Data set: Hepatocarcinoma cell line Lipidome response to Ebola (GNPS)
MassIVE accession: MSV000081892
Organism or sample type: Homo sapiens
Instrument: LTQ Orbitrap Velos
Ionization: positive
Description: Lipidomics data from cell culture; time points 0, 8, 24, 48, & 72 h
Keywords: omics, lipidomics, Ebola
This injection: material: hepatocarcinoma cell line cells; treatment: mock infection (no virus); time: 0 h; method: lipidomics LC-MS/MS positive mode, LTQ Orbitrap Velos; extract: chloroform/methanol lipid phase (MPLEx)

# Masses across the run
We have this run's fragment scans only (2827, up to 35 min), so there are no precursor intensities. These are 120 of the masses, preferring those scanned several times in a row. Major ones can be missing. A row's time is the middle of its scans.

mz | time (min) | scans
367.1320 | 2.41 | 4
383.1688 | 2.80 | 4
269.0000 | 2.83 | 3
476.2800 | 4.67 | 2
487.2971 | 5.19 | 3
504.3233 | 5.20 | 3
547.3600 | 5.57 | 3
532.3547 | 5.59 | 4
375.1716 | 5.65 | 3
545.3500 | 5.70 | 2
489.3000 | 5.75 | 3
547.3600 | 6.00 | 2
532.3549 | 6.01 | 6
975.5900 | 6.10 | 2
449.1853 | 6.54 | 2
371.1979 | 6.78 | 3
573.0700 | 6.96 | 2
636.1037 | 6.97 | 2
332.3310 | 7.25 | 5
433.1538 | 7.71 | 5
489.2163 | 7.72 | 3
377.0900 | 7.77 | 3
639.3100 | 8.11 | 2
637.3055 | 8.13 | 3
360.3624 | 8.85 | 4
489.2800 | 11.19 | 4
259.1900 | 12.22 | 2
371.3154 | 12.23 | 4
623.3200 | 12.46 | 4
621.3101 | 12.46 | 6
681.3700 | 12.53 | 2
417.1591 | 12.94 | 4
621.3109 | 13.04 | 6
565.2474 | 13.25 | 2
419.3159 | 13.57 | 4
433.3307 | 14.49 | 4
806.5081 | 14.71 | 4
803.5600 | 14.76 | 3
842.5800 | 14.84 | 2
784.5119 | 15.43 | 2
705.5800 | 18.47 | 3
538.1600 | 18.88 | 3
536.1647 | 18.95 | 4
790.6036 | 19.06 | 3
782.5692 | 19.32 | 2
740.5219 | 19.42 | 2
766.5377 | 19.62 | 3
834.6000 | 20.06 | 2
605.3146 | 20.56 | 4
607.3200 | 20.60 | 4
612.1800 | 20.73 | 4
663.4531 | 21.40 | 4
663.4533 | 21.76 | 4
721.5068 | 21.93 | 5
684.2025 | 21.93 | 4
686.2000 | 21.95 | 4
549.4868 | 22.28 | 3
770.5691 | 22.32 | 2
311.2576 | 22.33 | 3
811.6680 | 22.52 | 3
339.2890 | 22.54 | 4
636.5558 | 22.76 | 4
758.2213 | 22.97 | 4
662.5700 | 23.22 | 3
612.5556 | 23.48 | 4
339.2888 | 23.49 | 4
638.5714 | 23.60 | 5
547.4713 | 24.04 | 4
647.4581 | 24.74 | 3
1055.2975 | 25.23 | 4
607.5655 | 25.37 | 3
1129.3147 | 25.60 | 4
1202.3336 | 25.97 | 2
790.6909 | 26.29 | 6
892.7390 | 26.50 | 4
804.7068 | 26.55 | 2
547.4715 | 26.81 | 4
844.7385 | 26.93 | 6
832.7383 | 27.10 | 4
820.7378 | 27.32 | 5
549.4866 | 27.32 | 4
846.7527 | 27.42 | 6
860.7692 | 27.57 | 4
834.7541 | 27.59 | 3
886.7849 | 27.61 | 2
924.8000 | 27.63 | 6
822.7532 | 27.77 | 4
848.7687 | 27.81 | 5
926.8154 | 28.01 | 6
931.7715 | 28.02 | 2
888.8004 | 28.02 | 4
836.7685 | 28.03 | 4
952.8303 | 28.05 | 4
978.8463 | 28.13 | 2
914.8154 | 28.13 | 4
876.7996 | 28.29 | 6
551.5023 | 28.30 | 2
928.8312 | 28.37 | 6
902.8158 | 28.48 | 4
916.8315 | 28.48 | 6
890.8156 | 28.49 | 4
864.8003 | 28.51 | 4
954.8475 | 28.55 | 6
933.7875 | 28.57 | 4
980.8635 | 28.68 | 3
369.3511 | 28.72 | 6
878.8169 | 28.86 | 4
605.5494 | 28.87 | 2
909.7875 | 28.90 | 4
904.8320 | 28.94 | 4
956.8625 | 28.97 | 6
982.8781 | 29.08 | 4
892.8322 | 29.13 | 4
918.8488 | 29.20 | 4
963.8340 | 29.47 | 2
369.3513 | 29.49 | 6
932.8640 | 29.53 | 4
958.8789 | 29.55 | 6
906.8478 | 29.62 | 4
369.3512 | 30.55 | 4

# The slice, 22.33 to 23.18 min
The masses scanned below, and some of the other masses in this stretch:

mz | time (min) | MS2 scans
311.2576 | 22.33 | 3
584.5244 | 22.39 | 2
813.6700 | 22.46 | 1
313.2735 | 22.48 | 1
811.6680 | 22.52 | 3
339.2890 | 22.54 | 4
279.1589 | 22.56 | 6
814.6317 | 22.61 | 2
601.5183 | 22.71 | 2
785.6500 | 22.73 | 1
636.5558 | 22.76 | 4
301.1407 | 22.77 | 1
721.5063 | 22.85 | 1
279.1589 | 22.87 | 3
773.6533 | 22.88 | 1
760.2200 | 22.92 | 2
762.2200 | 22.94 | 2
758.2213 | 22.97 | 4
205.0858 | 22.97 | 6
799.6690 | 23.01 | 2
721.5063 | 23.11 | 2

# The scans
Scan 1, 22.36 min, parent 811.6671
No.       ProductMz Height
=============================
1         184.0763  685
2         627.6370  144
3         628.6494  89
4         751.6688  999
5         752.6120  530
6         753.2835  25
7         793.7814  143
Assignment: Ion formula probably C47H92N2O6P+.

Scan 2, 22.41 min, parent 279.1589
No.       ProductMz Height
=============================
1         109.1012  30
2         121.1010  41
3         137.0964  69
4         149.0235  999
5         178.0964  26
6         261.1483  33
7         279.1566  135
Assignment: [M+H]+ of C16H22O4; a weak lead is Dibutyl phthalate, CCCCOC(=O)c1ccccc1C(=O)OCCCC or something close to it. (p = 0.51).
Peak formulas, by exact mass: 279.1566: C16H23O4+ (precursor) | 149.0235: C8H5O3+ (loss of C8H18O) | 137.0964: C9H13O+ (loss of C7H10O3) | 121.1010: C9H13+ (loss of C7H10O4)

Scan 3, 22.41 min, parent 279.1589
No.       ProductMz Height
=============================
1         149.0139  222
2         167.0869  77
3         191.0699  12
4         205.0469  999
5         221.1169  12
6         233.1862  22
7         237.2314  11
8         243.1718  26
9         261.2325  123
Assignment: Ion formula C16H23O4+; adduct and structure open. This scan alone may not settle the call. Some main peaks are unassigned, so the spectrum may be mixed.

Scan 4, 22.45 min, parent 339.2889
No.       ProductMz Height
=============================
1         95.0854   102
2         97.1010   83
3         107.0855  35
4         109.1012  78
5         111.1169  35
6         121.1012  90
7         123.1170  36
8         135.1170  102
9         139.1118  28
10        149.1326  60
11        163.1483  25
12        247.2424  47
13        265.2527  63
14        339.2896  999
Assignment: C21H39O3+; most likely C21H40O4 as [M+H-H2O]+. No structure assigned. (p = 0.84).
Peak formulas, by exact mass: 339.2896: C21H39O3+ (precursor) | 265.2527: C18H33O+ (loss of C3H6O2) | 247.2424: C18H31+ (loss of C3H8O3) | 163.1483: C12H19+ (loss of C9H20O3) | 149.1326: C11H17+ (loss of C10H22O3) | 139.1118: C9H15O+ | 135.1170: C10H15+ | 123.1170: C9H15+ | 121.1012: C9H13+ | 111.1169: C8H15+ | 109.1012: C8H13+ | 107.0855: C8H11+ | 97.1010: C7H13+ | 95.0854: C7H11+

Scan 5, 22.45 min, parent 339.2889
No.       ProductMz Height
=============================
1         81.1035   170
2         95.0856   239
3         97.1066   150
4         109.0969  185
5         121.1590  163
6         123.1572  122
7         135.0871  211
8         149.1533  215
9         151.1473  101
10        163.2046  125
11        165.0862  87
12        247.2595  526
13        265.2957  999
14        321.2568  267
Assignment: Ion formula C21H39O3+; adduct and structure open. This scan alone may not settle the call. Some main peaks are unassigned, so the spectrum may be mixed.

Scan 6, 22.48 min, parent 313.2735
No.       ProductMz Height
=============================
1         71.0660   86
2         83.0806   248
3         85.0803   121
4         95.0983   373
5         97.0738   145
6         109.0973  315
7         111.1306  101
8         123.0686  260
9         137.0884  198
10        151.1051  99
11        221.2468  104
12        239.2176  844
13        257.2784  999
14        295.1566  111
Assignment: Ion formula C19H37O3+; adduct and structure open. This scan alone may not settle the call. Some main peaks are unassigned, so the spectrum may be mixed.

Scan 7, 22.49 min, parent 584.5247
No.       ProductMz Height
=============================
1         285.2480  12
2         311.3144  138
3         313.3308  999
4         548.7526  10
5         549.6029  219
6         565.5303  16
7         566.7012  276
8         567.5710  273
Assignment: Ion formula probably C35H70NO5+.

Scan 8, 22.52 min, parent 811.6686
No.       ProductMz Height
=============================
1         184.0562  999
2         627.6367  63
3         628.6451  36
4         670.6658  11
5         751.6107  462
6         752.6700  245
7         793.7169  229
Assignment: Ion formula probably C47H92N2O6P+. This scan alone may not settle the call. Some main peaks are unassigned, so the spectrum may be mixed.

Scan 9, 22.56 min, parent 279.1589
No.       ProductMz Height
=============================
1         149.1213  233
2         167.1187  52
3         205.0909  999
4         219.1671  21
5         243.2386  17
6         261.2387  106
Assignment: Ion formula C16H23O4+; adduct and structure open. This scan alone may not settle the call. Some main peaks are unassigned, so the spectrum may be mixed.

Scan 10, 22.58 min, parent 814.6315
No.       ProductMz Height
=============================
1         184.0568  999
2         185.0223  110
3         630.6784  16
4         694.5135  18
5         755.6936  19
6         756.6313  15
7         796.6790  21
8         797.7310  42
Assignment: Ion formula probably C46H89NO8P+.

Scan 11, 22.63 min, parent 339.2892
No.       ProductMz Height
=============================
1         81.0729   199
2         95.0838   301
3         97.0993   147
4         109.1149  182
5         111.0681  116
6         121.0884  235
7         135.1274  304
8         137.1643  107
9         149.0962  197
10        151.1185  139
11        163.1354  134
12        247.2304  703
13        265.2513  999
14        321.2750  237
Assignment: Ion formula C21H39O3+; adduct and structure open. This scan alone may not settle the call. Some main peaks are unassigned, so the spectrum may be mixed.

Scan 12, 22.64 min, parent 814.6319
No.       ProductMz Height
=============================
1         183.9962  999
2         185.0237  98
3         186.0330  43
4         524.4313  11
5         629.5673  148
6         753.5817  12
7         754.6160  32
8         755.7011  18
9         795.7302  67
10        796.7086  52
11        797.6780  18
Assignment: Ion formula probably C46H89NO8P+. This scan alone may not settle the call.

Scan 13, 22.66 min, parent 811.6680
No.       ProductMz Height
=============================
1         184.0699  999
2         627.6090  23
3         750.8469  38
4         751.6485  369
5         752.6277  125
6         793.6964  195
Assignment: Ion formula probably C47H92N2O6P+.

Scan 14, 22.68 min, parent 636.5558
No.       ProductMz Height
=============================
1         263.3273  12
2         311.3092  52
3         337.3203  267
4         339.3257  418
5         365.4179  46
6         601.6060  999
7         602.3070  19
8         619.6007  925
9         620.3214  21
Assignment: Reads as inorganic or metal-containing ion. (p = 0.80)

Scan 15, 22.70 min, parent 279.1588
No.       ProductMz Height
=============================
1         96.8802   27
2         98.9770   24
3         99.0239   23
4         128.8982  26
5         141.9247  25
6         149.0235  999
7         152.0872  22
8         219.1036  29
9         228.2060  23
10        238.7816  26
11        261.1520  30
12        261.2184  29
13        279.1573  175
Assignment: C16H23O4+; most likely C16H22O4 as [M+H]+. No structure assigned. (p = 0.77). Likely class: Benzene and substituted derivatives. This scan alone may not settle the call.
Possible structures for C16H22O4 [M+H]+ (probability): Dibutyl phthalate, CCCCOC(=O)c1ccccc1C(=O)OCCCC 0.27 | Octyl hydrogen phthalate, CCCCCCCCOC(=O)c1ccccc1C(=O)O 0.06 | Diisobutyl phthalate, CC(C)COC(=O)c1ccccc1C(=O)OCC(C)C 0.06 | other 0.61
Peak formulas, by exact mass: 279.1573: C16H23O4+ (precursor) | 149.0235: C8H5O3+ (loss of C8H18O)

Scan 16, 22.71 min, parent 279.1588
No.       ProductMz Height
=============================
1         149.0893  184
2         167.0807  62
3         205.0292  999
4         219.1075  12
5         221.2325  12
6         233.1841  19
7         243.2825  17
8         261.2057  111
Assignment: Ion formula C16H23O4+; adduct and structure open. This scan alone may not settle the call. Some main peaks are unassigned, so the spectrum may be mixed.

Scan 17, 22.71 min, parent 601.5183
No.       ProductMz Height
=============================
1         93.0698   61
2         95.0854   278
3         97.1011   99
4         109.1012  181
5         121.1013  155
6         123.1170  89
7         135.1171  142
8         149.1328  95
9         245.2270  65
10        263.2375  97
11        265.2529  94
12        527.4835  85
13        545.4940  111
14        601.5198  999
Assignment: Ion formula probably C39H69O4+. (p = 0.85).
Peak formulas, by exact mass: 601.5198: C39H69O4+ (precursor) | 545.4940: C36H65O3+ (loss of C3H4O) | 527.4835: C36H63O2+ (loss of C3H6O2) | 265.2529: C18H33O+ | 263.2375: C18H31O+ | 245.2270: C18H29+ | 149.1328: C11H17+ | 135.1171: C10H15+ | 123.1170: C9H15+ | 121.1013: C9H13+ | 109.1012: C8H13+ | 97.1011: C7H13+ | 95.0854: C7H11+ | 93.0698: C7H9+

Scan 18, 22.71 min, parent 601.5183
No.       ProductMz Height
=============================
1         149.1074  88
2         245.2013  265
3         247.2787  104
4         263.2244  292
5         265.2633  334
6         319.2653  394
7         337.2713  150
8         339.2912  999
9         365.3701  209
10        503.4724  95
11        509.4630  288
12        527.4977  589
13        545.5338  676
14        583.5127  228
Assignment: Ion formula probably C39H69O4+.

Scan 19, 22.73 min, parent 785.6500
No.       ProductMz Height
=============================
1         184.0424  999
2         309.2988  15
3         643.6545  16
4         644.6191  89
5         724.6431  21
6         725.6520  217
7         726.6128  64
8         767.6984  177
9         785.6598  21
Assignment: Ion formula probably C45H90N2O6P+. This scan alone may not settle the call.

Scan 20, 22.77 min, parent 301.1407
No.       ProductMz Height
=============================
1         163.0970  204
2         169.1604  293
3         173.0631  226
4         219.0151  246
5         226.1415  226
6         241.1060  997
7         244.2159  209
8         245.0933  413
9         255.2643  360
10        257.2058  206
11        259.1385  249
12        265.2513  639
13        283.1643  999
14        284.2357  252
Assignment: Ion formula probably C16H22NaO4+. Another ion of the same compound would help confirm this.

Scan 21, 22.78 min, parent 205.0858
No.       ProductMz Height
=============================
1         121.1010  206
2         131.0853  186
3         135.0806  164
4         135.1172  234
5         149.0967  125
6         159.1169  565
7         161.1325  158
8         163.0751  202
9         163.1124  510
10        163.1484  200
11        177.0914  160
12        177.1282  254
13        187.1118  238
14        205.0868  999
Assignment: Ion formula probably C12H13O3+. This scan alone may not settle the call.

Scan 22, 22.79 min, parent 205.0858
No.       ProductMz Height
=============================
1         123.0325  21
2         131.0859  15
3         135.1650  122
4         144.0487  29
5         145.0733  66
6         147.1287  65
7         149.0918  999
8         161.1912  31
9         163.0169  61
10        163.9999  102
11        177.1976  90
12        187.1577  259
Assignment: Ion formula probably C12H13O3+. This scan alone may not settle the call. Some main peaks are unassigned, so the spectrum may be mixed.

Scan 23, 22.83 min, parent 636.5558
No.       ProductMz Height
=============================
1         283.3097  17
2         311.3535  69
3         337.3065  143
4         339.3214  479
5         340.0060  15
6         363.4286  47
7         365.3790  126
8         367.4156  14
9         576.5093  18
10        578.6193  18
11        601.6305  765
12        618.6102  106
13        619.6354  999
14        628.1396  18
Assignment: Reads as inorganic or metal-containing ion. This scan alone may not settle the call. (p = 0.78)

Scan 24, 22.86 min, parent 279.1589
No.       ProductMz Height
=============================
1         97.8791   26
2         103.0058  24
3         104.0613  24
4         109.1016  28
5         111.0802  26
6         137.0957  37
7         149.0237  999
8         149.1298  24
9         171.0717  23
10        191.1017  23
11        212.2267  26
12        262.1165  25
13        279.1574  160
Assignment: [M+H]+ of C16H22O4; a weak lead is Dibutyl phthalate, CCCCOC(=O)c1ccccc1C(=O)OCCCC or something close to it. (p = 0.51). Likely class: Benzene and substituted derivatives.
Peak formulas, by exact mass: 279.1574: C16H23O4+ (precursor) | 149.0237: C8H5O3+ (loss of C8H18O)

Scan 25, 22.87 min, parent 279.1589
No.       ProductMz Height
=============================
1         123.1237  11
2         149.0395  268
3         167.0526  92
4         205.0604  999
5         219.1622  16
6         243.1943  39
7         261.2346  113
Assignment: Ion formula C16H23O4+; adduct and structure open. This scan alone may not settle the call. Some main peaks are unassigned, so the spectrum may be mixed.

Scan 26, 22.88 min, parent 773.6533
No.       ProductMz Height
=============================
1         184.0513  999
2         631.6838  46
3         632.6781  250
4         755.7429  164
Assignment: Tentatively the lipid SM 39:1;O2 (C44H89N2O6P, [M+H]+). (p = 0.53).
Peak formulas, by exact mass: 184.0513: C12H8O2+•

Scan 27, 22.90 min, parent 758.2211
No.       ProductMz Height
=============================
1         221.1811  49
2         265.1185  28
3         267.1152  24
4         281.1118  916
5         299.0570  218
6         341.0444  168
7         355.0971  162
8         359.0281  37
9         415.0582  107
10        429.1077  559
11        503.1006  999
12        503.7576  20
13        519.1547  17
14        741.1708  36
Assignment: Reads as siloxane background ion. This scan alone may not settle the call. (p = 0.93)

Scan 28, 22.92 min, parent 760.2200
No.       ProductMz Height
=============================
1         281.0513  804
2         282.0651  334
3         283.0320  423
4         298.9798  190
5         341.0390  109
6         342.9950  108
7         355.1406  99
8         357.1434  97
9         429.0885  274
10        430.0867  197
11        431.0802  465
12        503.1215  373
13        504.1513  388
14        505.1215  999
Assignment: Reads as siloxane background ion. This scan alone may not settle the call. (p = 0.93)

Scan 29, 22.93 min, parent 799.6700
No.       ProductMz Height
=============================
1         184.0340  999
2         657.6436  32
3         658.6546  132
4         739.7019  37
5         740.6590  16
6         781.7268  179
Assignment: Ion formula probably C46H92N2O6P+. Some main peaks are unassigned, so the spectrum may be mixed.

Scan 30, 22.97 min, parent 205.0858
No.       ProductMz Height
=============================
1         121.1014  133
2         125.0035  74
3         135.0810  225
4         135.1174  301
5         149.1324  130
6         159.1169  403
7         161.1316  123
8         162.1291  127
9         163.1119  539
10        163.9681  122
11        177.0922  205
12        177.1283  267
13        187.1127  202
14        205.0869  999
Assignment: Ion formula probably C12H13O3+. This scan alone may not settle the call.

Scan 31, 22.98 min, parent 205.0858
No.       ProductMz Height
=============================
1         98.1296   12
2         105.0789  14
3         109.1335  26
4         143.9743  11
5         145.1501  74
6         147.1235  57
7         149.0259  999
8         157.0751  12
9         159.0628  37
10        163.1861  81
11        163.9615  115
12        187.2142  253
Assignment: Ion formula C12H13O3+; adduct and structure open. This scan alone may not settle the call. Some main peaks are unassigned, so the spectrum may be mixed.

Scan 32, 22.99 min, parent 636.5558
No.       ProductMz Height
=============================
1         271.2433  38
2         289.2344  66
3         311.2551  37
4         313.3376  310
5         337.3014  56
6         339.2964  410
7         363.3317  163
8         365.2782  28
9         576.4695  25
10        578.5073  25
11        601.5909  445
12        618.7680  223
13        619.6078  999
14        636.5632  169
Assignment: Reads as inorganic or metal-containing ion. (p = 0.80)

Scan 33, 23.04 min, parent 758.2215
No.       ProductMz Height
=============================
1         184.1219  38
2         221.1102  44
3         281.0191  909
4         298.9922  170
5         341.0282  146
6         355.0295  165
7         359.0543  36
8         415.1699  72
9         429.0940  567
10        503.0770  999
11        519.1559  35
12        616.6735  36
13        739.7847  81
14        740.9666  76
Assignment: Reads as siloxane background ion. This scan alone may not settle the call. (p = 0.93)

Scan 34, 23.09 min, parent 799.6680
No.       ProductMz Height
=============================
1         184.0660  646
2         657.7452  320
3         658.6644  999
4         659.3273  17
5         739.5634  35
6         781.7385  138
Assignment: Ion formula probably C46H92N2O6P+. This scan alone may not settle the call.

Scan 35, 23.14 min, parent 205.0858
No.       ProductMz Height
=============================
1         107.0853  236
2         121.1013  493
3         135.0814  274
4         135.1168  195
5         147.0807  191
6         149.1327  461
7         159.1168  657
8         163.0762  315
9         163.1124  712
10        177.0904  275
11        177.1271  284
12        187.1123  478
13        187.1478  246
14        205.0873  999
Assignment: Ion formula C12H13O3+; adduct and structure open. This scan alone may not settle the call.

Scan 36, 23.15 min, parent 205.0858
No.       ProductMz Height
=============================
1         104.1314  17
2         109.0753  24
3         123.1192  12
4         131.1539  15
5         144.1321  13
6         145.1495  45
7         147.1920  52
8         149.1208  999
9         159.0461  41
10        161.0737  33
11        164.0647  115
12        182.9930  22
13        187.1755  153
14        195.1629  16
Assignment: Ion formula C12H13O3+; adduct and structure open. This scan alone may not settle the call. Some main peaks are unassigned, so the spectrum may be mixed.

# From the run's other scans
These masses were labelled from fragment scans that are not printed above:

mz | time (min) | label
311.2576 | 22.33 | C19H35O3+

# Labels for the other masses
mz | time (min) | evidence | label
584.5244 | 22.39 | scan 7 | tentatively C35H70NO5+
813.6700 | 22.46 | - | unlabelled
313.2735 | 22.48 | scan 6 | probably C19H37O3+ (the spectrum may be mixed)
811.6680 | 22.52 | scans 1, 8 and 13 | tentatively C47H92N2O6P+
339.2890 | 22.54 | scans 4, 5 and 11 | probably C21H40O4 [M+H-H2O]+
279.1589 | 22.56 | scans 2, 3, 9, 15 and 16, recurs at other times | tentatively Dibutyl phthalate or an isomer, C16H22O4 [M+H]+, usually a lab contaminant (perhaps background, or a peak's tail)
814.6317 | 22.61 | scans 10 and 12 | tentatively C46H89NO8P+
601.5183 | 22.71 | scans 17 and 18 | tentatively C39H69O4+
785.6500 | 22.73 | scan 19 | tentatively C45H90N2O6P+
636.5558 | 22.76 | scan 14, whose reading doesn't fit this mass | unlabelled
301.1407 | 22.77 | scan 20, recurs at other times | tentatively C16H22NaO4+ (perhaps background, or a peak's tail)
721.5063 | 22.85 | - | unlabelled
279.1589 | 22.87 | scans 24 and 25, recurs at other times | tentatively Dibutyl phthalate or an isomer, C16H22O4 [M+H]+, usually a lab contaminant (perhaps background, or a peak's tail)
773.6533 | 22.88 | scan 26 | tentatively SM 39:1;O2, C44H89N2O6P [M+H]+
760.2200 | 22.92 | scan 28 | probably a siloxane background ion
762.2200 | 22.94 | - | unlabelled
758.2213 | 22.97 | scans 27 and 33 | probably a siloxane background ion
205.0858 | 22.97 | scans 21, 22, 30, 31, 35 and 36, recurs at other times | tentatively C12H13O3+ (perhaps background, or a peak's tail)
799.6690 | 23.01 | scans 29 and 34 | tentatively C46H92N2O6P+ (the spectrum may be mixed)
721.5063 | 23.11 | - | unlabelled